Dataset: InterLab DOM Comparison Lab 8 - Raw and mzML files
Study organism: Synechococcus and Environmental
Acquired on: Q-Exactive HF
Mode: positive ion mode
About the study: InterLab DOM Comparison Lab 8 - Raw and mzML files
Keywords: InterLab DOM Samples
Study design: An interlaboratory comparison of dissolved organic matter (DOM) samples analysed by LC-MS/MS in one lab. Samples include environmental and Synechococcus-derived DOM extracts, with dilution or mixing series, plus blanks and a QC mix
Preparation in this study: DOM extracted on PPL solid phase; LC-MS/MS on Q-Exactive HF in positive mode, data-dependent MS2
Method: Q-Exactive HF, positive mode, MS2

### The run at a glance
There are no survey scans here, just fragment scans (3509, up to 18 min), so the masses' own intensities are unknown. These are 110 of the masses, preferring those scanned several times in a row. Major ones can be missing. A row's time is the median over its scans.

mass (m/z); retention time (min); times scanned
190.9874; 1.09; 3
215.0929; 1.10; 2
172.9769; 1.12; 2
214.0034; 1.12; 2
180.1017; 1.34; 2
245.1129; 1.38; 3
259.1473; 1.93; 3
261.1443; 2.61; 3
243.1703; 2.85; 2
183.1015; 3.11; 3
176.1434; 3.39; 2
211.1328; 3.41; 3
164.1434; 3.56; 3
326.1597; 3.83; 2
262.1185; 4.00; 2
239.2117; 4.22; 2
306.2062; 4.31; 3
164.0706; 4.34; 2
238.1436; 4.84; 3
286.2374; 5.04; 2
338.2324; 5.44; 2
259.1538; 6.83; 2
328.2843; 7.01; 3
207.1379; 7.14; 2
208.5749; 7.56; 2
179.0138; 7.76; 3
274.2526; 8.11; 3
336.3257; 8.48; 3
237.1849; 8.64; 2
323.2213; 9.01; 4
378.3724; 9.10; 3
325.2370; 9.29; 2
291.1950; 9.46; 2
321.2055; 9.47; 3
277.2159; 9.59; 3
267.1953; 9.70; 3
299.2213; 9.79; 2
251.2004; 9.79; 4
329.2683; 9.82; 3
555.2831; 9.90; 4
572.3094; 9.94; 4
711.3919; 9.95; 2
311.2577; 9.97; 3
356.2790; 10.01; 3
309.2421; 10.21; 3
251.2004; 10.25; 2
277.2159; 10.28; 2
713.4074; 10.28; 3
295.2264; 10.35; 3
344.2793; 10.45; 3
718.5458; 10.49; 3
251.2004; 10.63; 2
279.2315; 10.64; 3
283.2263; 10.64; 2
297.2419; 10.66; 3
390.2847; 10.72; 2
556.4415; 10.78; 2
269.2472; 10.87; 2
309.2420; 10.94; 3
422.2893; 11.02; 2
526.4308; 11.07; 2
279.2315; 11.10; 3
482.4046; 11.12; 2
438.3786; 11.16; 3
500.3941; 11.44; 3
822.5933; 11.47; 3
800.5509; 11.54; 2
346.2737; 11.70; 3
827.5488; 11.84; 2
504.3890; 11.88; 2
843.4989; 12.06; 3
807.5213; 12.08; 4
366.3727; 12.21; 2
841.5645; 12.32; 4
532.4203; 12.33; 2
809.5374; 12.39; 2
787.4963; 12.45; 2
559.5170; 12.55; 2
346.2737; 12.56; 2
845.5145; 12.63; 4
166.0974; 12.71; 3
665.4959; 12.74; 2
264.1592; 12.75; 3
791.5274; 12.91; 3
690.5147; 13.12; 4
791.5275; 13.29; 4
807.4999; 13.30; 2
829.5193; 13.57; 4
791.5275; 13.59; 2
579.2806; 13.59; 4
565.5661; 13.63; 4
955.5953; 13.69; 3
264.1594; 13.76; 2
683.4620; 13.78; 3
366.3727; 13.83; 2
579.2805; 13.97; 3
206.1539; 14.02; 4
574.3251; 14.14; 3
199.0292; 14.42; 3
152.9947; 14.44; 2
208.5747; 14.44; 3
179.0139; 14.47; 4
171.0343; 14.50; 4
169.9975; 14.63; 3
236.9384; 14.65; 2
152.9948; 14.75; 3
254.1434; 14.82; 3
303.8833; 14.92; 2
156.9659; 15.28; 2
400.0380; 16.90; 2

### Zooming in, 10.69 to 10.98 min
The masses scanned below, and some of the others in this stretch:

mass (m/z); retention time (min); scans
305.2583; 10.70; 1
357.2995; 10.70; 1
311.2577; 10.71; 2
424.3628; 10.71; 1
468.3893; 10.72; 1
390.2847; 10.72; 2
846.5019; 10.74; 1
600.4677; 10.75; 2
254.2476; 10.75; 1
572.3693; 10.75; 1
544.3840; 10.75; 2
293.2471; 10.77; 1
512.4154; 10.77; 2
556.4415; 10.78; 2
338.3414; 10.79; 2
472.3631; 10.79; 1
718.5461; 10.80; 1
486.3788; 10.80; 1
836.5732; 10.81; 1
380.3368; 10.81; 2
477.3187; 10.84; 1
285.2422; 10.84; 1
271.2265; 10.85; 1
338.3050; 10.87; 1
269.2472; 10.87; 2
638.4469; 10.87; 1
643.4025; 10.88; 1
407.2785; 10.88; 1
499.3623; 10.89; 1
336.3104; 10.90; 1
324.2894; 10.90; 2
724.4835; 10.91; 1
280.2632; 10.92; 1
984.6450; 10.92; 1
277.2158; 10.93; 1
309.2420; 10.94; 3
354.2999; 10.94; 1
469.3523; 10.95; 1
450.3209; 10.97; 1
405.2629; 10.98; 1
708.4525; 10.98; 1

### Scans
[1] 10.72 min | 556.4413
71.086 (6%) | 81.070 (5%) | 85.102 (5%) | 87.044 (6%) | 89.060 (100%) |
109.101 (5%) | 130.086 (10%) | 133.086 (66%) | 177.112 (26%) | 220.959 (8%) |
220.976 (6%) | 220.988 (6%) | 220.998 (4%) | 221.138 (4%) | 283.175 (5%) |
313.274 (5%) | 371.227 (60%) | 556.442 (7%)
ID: [M+NH4]+ of C28H58O9; probably Octaethylene glycol monododecyl ether, CCCCCCCCCCCCOCCOCCOCCOCCOCCOCCOCCOCCO or a near isomer. Likely class: Organooxygen compounds.
Peak assignments:
556.442: C28H62NO9+ (precursor)
371.227: C16H35O9+
283.175: C12H27O7+
221.138: C10H21O5+
177.112: C8H17O4+
133.086: C6H13O3+
109.101: C8H13+
89.060: C4H9O2+
87.044: C4H7O2+
85.102: C6H13+
81.070: C6H9+
71.086: C5H11+

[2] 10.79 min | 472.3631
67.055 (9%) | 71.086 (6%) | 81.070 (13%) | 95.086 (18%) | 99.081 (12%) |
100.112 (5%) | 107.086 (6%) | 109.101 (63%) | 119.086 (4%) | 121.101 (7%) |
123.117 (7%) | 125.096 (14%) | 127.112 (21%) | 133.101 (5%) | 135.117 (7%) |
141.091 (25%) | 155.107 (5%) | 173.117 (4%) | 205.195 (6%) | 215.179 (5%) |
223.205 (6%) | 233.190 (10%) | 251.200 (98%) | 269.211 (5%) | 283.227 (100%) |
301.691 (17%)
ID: Ion C26H50NO6+, likely [M+NH4]+ of C26H46O6; structure open.
Peak assignments:
283.227: C17H31O3+
269.211: C16H29O3+
251.200: C16H27O2+
233.190: C16H25O+
223.205: C15H27O+
215.179: C16H23+
205.195: C15H25+
173.117: C9H17O3+
155.107: C9H15O2+
141.091: C8H13O2+
135.117: C10H15+
133.101: C10H13+
127.112: C8H15O+
125.096: C8H13O+
123.117: C9H15+
121.101: C9H13+
119.086: C9H11+
109.101: C8H13+
107.086: C8H11+
99.081: C6H11O+
95.086: C7H11+
81.070: C6H9+
71.086: C5H11+
67.055: C5H7+

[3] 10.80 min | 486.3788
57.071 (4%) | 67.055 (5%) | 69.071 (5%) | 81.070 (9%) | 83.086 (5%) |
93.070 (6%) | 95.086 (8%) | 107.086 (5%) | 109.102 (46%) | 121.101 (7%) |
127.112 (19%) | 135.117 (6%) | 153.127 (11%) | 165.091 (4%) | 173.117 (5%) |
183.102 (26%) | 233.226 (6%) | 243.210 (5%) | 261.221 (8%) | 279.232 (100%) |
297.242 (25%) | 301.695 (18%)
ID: Ion C27H52NO6+, likely [M+NH4]+ of C27H48O6; structure open.
Peak assignments:
297.242: C18H33O3+
279.232: C18H31O2+
261.221: C18H29O+
243.210: C18H27+
233.226: C17H29+
183.102: C10H15O3+
173.117: C9H17O3+
165.091: C10H13O2+
153.127: C10H17O+
135.117: C10H15+
127.112: C8H15O+
121.101: C9H13+
109.102: C8H13+
107.086: C8H11+
95.086: C7H11+
93.070: C7H9+
83.086: C6H11+
81.070: C6H9+
69.071: C5H9+
67.055: C5H7+
57.071: C4H9+

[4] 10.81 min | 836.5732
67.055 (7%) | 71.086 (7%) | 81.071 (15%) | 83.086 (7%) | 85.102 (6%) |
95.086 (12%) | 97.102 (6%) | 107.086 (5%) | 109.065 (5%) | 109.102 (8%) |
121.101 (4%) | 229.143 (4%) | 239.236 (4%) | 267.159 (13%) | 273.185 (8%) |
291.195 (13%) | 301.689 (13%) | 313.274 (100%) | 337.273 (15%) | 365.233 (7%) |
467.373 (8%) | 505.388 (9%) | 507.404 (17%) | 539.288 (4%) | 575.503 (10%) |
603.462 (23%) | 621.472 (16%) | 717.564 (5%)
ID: Low-mass fragments fit 109.102 C8H13+, 109.065 C7H9O+, 97.102 C7H13+, 95.086 C7H11+, 85.102 C6H13+, 83.086 C6H11+.

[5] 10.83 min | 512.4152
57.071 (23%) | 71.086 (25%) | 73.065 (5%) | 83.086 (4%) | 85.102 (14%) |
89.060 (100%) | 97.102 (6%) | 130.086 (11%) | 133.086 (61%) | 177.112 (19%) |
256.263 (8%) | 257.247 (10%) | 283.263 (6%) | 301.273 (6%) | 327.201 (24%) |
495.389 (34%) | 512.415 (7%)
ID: Composition C26H58NO8+; not identified further.
Peak assignments:
512.415: C26H58NO8+ (precursor)
495.389: C26H55O8+ (NH3 lost)
327.201: C14H31O8+
257.247: C16H33O2+
256.263: C16H34NO+
177.112: C8H17O4+
133.086: C6H13O3+
97.102: C7H13+
89.060: C4H9O2+
85.102: C6H13+
83.086: C6H11+
73.065: C4H9O+
71.086: C5H11+
57.071: C4H9+

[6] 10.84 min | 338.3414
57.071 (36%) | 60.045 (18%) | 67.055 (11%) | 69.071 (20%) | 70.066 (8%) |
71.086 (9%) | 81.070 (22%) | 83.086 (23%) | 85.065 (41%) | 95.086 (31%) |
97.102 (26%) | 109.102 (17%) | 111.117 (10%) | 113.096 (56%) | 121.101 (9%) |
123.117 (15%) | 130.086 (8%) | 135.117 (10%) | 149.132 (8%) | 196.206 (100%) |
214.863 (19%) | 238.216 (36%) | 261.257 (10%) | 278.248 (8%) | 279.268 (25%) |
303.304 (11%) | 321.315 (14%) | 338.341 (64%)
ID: Ion C22H44NO+, likely [M+H]+ of C22H43NO; structure open.
Peak assignments:
338.341: C22H44NO+ (precursor)
321.315: C22H41O+ (NH3 lost)
303.304: C22H39+ (H2O + NH3 lost)
279.268: C19H35O+ (C3H9N lost)
261.257: C19H33+
238.216: C15H28NO+
196.206: C13H26N+
149.132: C11H17+
135.117: C10H15+
123.117: C9H15+
121.101: C9H13+
113.096: C7H13O+
111.117: C8H15+
109.102: C8H13+
97.102: C7H13+
95.086: C7H11+
85.065: C5H9O+
83.086: C6H11+
81.070: C6H9+
71.086: C5H11+
70.066: C4H8N+
69.071: C5H9+
67.055: C5H7+
60.045: C2H6NO+
57.071: C4H9+

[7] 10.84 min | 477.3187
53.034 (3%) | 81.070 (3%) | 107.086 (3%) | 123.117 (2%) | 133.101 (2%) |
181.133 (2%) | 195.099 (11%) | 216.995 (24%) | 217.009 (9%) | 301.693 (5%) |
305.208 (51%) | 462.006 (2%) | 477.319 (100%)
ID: Comes out with scan 2, and the two masses fit one molecule, C26H46O6, as [M+NH4]+ there and [M+Na]+ here. That would make the ion C26H46NaO6+.
Peak assignments:
477.319: C26H46NaO6+ (precursor)
305.208: C17H30NaO3+
195.099: C9H16NaO3+
133.101: C10H13+
123.117: C9H15+
107.086: C8H11+
81.070: C6H9+

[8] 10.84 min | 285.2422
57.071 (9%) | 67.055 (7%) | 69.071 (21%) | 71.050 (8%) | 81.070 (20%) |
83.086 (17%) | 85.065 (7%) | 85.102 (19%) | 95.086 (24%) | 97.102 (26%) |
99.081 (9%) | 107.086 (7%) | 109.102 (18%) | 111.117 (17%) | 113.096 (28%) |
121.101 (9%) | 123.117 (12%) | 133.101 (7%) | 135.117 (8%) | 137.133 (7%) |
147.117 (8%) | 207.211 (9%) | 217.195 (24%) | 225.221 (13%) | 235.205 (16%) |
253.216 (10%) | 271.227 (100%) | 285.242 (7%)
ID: Ion C17H33O3+, likely [M+H]+ of C17H32O3; structure open.
Peak assignments:
285.242: C17H33O3+ (precursor)
271.227: C16H31O3+ (CH2 lost)
253.216: C16H29O2+ (CH4O lost)
235.205: C16H27O+
225.221: C15H29O+ (C2H4O2 lost)
217.195: C16H25+
207.211: C15H27+ (C2H6O3 lost)
147.117: C11H15+
137.133: C10H17+
135.117: C10H15+
133.101: C10H13+
123.117: C9H15+
121.101: C9H13+
113.096: C7H13O+
111.117: C8H15+
109.102: C8H13+
107.086: C8H11+
99.081: C6H11O+
97.102: C7H13+
95.086: C7H11+
85.102: C6H13+
85.065: C5H9O+
83.086: C6H11+
81.070: C6H9+
71.050: C4H7O+
69.071: C5H9+
67.055: C5H7+
57.071: C4H9+
Candidates for C17H32O3 [M+H]+, with the chance of each:
9% methyl 12-oxohexadecanoate, CCCCC(=O)CCCCCCCCCCC(=O)OC
3% methyl 11-oxohexadecanoate, CCCCCC(=O)CCCCCCCCCC(=O)OC
88% none of these

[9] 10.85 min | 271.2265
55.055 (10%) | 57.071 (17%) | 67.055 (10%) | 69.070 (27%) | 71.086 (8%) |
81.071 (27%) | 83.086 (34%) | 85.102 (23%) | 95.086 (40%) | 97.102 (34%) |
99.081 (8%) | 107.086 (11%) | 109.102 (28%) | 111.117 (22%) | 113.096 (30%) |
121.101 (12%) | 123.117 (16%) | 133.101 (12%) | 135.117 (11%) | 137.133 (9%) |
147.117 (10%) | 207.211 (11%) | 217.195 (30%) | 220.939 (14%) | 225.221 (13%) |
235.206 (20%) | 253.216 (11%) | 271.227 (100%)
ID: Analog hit: 9,10-Dihydroxystearic acid | CCCCCCCCC(O)C(O)CCCCCCCC(=O)O | [M+H-H2O]+ | delta -28.0313 | -C2H4. That gives C16H31O3+. The formula is firmer than the structure.
Peak assignments:
271.227: C16H31O3+ (precursor)
235.206: C16H27O+ (2 H2O lost)
217.195: C16H25+ (3 H2O lost)
147.117: C11H15+
133.101: C10H13+
123.117: C9H15+
113.096: C7H13O+
111.117: C8H15+
109.102: C8H13+
97.102: C7H13+
95.086: C7H11+
85.102: C6H13+
83.086: C6H11+
81.071: C6H9+
71.086: C5H11+
69.070: C5H9+
67.055: C5H7+
57.071: C4H9+
55.055: C4H7+

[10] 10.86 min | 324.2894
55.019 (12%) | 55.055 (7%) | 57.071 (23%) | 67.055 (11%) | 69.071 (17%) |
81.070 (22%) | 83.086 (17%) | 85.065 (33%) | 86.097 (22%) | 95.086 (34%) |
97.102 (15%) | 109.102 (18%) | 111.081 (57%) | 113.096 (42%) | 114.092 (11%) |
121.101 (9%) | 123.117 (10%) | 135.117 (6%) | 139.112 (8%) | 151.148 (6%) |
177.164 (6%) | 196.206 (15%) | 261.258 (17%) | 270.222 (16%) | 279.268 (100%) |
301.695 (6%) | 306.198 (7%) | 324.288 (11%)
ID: Composition C20H38NO2+; not identified further.
Peak assignments:
324.288: C20H38NO2+ (precursor)
279.268: C19H35O+ (CH3NO lost)
261.258: C19H33+ (CH5NO2 lost)
196.206: C13H26N+
177.164: C13H21+
151.148: C11H19+
139.112: C9H15O+
135.117: C10H15+
123.117: C9H15+
121.101: C9H13+
114.092: C6H12NO+
113.096: C7H13O+
111.081: C7H11O+
109.102: C8H13+
97.102: C7H13+
95.086: C7H11+
86.097: C5H12N+
85.065: C5H9O+
83.086: C6H11+
81.070: C6H9+
69.071: C5H9+
67.055: C5H7+
57.071: C4H9+
55.055: C4H7+
55.019: C3H3O+

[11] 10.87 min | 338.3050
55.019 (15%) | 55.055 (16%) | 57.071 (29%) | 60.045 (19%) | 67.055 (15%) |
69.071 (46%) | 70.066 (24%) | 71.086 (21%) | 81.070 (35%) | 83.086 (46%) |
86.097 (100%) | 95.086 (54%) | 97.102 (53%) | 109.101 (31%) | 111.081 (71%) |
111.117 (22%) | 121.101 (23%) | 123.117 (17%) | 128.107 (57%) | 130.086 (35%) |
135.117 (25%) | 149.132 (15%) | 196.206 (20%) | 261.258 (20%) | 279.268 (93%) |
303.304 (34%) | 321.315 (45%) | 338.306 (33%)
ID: Best ion formula, uncertain: C21H40NO2+.
Peak assignments:
338.306: C21H40NO2+ (precursor)
279.268: C19H35O+ (C2H5NO lost)
261.258: C19H33+ (C2H7NO2 lost)
196.206: C13H26N+
149.132: C11H17+
135.117: C10H15+
130.086: C6H12NO2+
128.107: C7H14NO+
123.117: C9H15+
121.101: C9H13+
111.117: C8H15+
111.081: C7H11O+
109.101: C8H13+
97.102: C7H13+
95.086: C7H11+
86.097: C5H12N+
83.086: C6H11+
81.070: C6H9+
71.086: C5H11+
70.066: C4H8N+
69.071: C5H9+
67.055: C5H7+
60.045: C2H6NO+
57.071: C4H9+
55.055: C4H7+
55.019: C3H3O+

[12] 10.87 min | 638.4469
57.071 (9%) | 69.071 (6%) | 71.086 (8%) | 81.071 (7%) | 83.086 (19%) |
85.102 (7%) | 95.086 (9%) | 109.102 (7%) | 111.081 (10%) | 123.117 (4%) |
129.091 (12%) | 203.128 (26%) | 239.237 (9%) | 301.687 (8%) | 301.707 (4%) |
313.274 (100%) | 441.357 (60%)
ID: Tentative formulas, best first: C32H64NO11+, score 0.70. The first would be C32H60O11 as [M+NH4]+. Under C32H64NO11+: fragments: 441.357 C26H49O5+, 313.274 C19H37O3+, 239.237 C16H31O+, 203.128 C10H19O4+, 129.091 C7H13O2+, 123.117 C9H15+, 111.081 C7H11O+, 109.102 C8H13+, 95.086 C7H11+, 85.102 C6H13+, 83.086 C6H11+, 81.071 C6H9+, 71.086 C5H11+, 69.071 C5H9+, 57.071 C4H9+.

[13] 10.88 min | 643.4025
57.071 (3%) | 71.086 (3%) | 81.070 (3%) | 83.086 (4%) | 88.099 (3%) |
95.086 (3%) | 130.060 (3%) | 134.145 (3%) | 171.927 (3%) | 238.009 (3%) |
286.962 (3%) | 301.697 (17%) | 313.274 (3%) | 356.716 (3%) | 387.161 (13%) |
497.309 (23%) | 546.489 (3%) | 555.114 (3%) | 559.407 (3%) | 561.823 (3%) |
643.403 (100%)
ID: Low-mass fragments fit 95.086 C7H11+, 83.086 C6H11+, 81.070 C6H9+, 71.086 C5H11+.

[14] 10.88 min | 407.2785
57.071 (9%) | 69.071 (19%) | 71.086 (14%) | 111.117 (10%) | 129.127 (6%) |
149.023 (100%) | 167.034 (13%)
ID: Ion C24H39O5+, likely [M+H]+ of C24H38O5; structure open.
Peak assignments:
167.034: C8H7O4+
149.023: C8H5O3+
129.127: C8H17O+
111.117: C8H15+
71.086: C5H11+
69.071: C5H9+
57.071: C4H9+

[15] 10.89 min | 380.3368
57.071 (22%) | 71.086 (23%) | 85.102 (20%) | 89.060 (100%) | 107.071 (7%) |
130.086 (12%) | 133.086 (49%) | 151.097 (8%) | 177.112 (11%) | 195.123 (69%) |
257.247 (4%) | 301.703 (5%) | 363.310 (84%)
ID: Losses from the precursor: NH3 to 363.310. Low-mass fragments fit 151.097 C6H15O4+, 133.086 C6H13O3+, 130.086 C6H12NO2+, 107.071 C4H11O3+, 89.060 C4H9O2+, 85.102 C6H13+. Often a marker: 133.086 (polyethylene glycol unit), 89.060 (polyethylene glycol unit); isomers are possible.

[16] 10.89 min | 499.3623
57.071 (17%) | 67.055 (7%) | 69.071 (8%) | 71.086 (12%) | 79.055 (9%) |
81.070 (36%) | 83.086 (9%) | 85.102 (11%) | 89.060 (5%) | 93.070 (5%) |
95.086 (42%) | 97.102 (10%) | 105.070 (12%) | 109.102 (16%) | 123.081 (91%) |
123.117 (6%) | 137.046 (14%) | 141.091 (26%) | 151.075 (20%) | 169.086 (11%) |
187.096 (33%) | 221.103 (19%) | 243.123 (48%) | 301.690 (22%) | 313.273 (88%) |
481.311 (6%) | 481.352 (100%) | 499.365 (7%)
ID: Best ion formula, uncertain: C28H51O7+.
Peak assignments:
499.365: C28H51O7+ (precursor)
481.352: C28H49O6+ (H2O lost)
313.273: C19H37O3+
243.123: C12H19O5+
221.103: C9H17O6+
187.096: C9H15O4+
169.086: C9H13O3+
151.075: C9H11O2+
141.091: C8H13O2+
123.117: C9H15+
123.081: C8H11O+
109.102: C8H13+
105.070: C8H9+
97.102: C7H13+
95.086: C7H11+
93.070: C7H9+
85.102: C6H13+
83.086: C6H11+
81.070: C6H9+
79.055: C6H7+
71.086: C5H11+
69.071: C5H9+
67.055: C5H7+
57.071: C4H9+

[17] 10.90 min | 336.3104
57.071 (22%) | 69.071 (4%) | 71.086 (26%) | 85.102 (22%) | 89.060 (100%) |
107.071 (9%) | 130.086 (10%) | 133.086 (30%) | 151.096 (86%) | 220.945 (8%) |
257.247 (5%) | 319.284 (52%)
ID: [M+NH4]+ of C18H38O4; probably Triethylene Glycol Monododecyl Ether, CCCCCCCCCCCCOCCOCCOCCO or a near isomer. Likely class: Organooxygen compounds.
Peak assignments:
257.247: C16H33O2+
151.096: C6H15O4+
107.071: C4H11O3+
85.102: C6H13+
71.086: C5H11+
69.071: C5H9+
57.071: C4H9+

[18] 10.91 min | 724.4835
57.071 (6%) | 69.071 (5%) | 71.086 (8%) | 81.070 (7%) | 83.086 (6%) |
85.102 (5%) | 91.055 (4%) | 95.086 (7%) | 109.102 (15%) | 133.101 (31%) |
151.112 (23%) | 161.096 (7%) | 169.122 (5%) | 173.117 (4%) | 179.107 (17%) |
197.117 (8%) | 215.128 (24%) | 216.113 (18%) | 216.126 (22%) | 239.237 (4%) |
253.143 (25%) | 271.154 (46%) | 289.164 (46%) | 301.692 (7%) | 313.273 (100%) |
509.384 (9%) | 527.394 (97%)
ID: A weak lead: MGDG 27:1;O3, C36H66O13, [M+NH4]+.
Peak assignments:
527.394: C30H55O7+
313.273: C19H37O3+
289.164: C14H25O6+
271.154: C14H23O5+
253.143: C14H21O4+
239.237: C16H31O+
215.128: C11H19O4+
197.117: C11H17O3+
179.107: C11H15O2+
173.117: C9H17O3+
169.122: C10H17O2+
161.096: C11H13O+
151.112: C10H15O+
133.101: C10H13+
109.102: C8H13+
95.086: C7H11+
91.055: C7H7+
85.102: C6H13+
83.086: C6H11+
81.070: C6H9+
71.086: C5H11+
69.071: C5H9+
57.071: C4H9+

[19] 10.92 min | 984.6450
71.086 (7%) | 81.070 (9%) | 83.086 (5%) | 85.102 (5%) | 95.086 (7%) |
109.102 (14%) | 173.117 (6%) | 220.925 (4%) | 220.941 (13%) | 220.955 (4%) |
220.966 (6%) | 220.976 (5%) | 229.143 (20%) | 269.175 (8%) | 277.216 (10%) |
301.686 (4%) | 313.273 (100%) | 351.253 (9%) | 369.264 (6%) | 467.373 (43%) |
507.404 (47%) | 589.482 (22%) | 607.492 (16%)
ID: Low-mass fragments fit 173.117 C9H17O3+, 109.102 C8H13+, 95.086 C7H11+, 81.070 C6H9+, 71.086 C5H11+.

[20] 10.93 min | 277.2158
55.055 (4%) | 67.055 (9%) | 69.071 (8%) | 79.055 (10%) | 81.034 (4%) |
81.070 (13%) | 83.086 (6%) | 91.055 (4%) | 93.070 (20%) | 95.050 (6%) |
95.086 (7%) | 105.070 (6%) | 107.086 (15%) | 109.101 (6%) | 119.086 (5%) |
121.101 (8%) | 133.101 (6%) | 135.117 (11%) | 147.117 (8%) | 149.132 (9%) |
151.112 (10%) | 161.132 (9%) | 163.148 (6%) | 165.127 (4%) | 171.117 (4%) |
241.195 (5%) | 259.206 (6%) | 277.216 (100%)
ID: Composition C18H29O2+; not identified further.
Peak assignments:
277.216: C18H29O2+ (precursor)
259.206: C18H27O+ (H2O lost)
241.195: C18H25+ (2 H2O lost)
165.127: C11H17O+
163.148: C12H19+
161.132: C12H17+
151.112: C10H15O+
149.132: C11H17+
147.117: C11H15+
135.117: C10H15+
133.101: C10H13+
121.101: C9H13+
119.086: C9H11+
109.101: C8H13+
107.086: C8H11+
105.070: C8H9+
95.086: C7H11+
95.050: C6H7O+
93.070: C7H9+
91.055: C7H7+
83.086: C6H11+
81.070: C6H9+
81.034: C5H5O+
79.055: C6H7+
69.071: C5H9+
67.055: C5H7+
55.055: C4H7+

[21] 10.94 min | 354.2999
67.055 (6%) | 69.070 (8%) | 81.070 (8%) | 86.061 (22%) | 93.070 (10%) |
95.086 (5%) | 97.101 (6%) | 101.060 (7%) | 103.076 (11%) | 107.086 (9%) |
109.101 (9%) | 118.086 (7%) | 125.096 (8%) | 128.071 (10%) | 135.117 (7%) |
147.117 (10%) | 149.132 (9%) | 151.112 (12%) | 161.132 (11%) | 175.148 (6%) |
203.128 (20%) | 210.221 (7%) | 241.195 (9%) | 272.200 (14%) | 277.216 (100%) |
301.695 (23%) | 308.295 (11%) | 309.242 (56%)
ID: Ion C21H40NO3+, likely [M+H]+ of C21H39NO3; structure open.
Peak assignments:
309.242: C19H33O3+ (C2H7N lost)
308.295: C20H38NO+ (CH2O2 lost)
277.216: C18H29O2+
241.195: C18H25+
210.221: C14H28N+
175.148: C13H19+
161.132: C12H17+
151.112: C10H15O+
149.132: C11H17+
147.117: C11H15+
135.117: C10H15+
128.071: C6H10NO2+
125.096: C8H13O+
118.086: C5H12NO2+
109.101: C8H13+
107.086: C8H11+
103.076: C5H11O2+
101.060: C5H9O2+
97.101: C7H13+
95.086: C7H11+
93.070: C7H9+
86.061: C4H8NO+
81.070: C6H9+
69.070: C5H9+
67.055: C5H7+

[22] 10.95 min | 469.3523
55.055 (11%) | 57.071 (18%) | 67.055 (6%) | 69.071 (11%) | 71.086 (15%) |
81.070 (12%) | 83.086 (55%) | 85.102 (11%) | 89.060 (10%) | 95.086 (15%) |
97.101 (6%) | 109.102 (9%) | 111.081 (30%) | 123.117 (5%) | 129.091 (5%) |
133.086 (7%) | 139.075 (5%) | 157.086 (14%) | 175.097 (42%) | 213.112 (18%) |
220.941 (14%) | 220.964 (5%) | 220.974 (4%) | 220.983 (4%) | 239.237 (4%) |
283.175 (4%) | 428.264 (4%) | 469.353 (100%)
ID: Best ion formula, uncertain: C27H49O6+.
Peak assignments:
469.353: C27H49O6+ (precursor)
239.237: C16H31O+
213.112: C11H17O4+
175.097: C8H15O4+
157.086: C8H13O3+
139.075: C8H11O2+
129.091: C7H13O2+
123.117: C9H15+
111.081: C7H11O+
109.102: C8H13+
97.101: C7H13+
95.086: C7H11+
85.102: C6H13+
83.086: C6H11+
81.070: C6H9+
71.086: C5H11+
69.071: C5H9+
67.055: C5H7+
57.071: C4H9+
55.055: C4H7+

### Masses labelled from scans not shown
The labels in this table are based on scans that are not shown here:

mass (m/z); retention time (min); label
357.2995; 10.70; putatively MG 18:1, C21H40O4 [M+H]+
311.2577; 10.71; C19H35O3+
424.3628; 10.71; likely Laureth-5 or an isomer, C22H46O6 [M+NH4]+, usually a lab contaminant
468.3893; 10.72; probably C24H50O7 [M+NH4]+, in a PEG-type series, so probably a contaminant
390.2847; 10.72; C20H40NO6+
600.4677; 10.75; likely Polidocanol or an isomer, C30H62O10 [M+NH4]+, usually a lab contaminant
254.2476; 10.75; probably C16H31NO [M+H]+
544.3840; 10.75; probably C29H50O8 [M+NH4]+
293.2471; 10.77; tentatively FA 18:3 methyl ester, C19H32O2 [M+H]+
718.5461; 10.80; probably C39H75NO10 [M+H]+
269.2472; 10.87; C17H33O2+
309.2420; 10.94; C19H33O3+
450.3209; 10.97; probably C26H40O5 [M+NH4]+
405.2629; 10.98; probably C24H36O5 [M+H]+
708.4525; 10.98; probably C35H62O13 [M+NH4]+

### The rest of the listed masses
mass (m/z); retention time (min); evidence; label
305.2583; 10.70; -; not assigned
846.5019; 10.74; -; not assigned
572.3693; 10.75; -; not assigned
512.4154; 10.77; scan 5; C26H58NO8+, in a PEG-type series, so probably a contaminant
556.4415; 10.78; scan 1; likely Octaethylene glycol monododecyl ether or an isomer, C28H58O9 [M+NH4]+, usually a lab contaminant
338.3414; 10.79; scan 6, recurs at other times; probably C22H43NO [M+H]+ (perhaps background, or a peak's tail)
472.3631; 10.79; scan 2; probably C26H46O6 [M+NH4]+
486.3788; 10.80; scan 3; probably C27H48O6 [M+NH4]+
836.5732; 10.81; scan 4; not assigned
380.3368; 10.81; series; probably an ethoxylated polymer, in a series 44.026 Da apart in neutral mass
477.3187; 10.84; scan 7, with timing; probably [M+Na]+ of the molecule that gives 472.3631 (C26H46O6)
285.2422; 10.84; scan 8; probably C17H32O3 [M+H]+
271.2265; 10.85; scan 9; C16H31O3+
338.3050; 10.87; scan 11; tentatively C21H40NO2+
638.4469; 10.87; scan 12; not assigned
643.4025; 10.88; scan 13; not assigned
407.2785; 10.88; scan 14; probably C24H38O5 [M+H]+
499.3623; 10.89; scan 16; tentatively C28H51O7+
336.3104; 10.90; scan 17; likely Triethylene Glycol Monododecyl Ether or an isomer, C18H38O4 [M+NH4]+, usually a lab contaminant
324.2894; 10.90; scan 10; C20H38NO2+
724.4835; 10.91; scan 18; tentatively MGDG 27:1;O3, C36H66O13 [M+NH4]+
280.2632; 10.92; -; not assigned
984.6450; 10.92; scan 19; not assigned
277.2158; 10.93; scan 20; C18H29O2+
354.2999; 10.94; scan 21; probably C21H39NO3 [M+H]+
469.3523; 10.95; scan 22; tentatively C27H49O6+

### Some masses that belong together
- At 10.79 min, 2 masses probably come from one molecule, C26H46O6: 472.3631 [M+NH4]+ and 477.3187 [M+Na]+.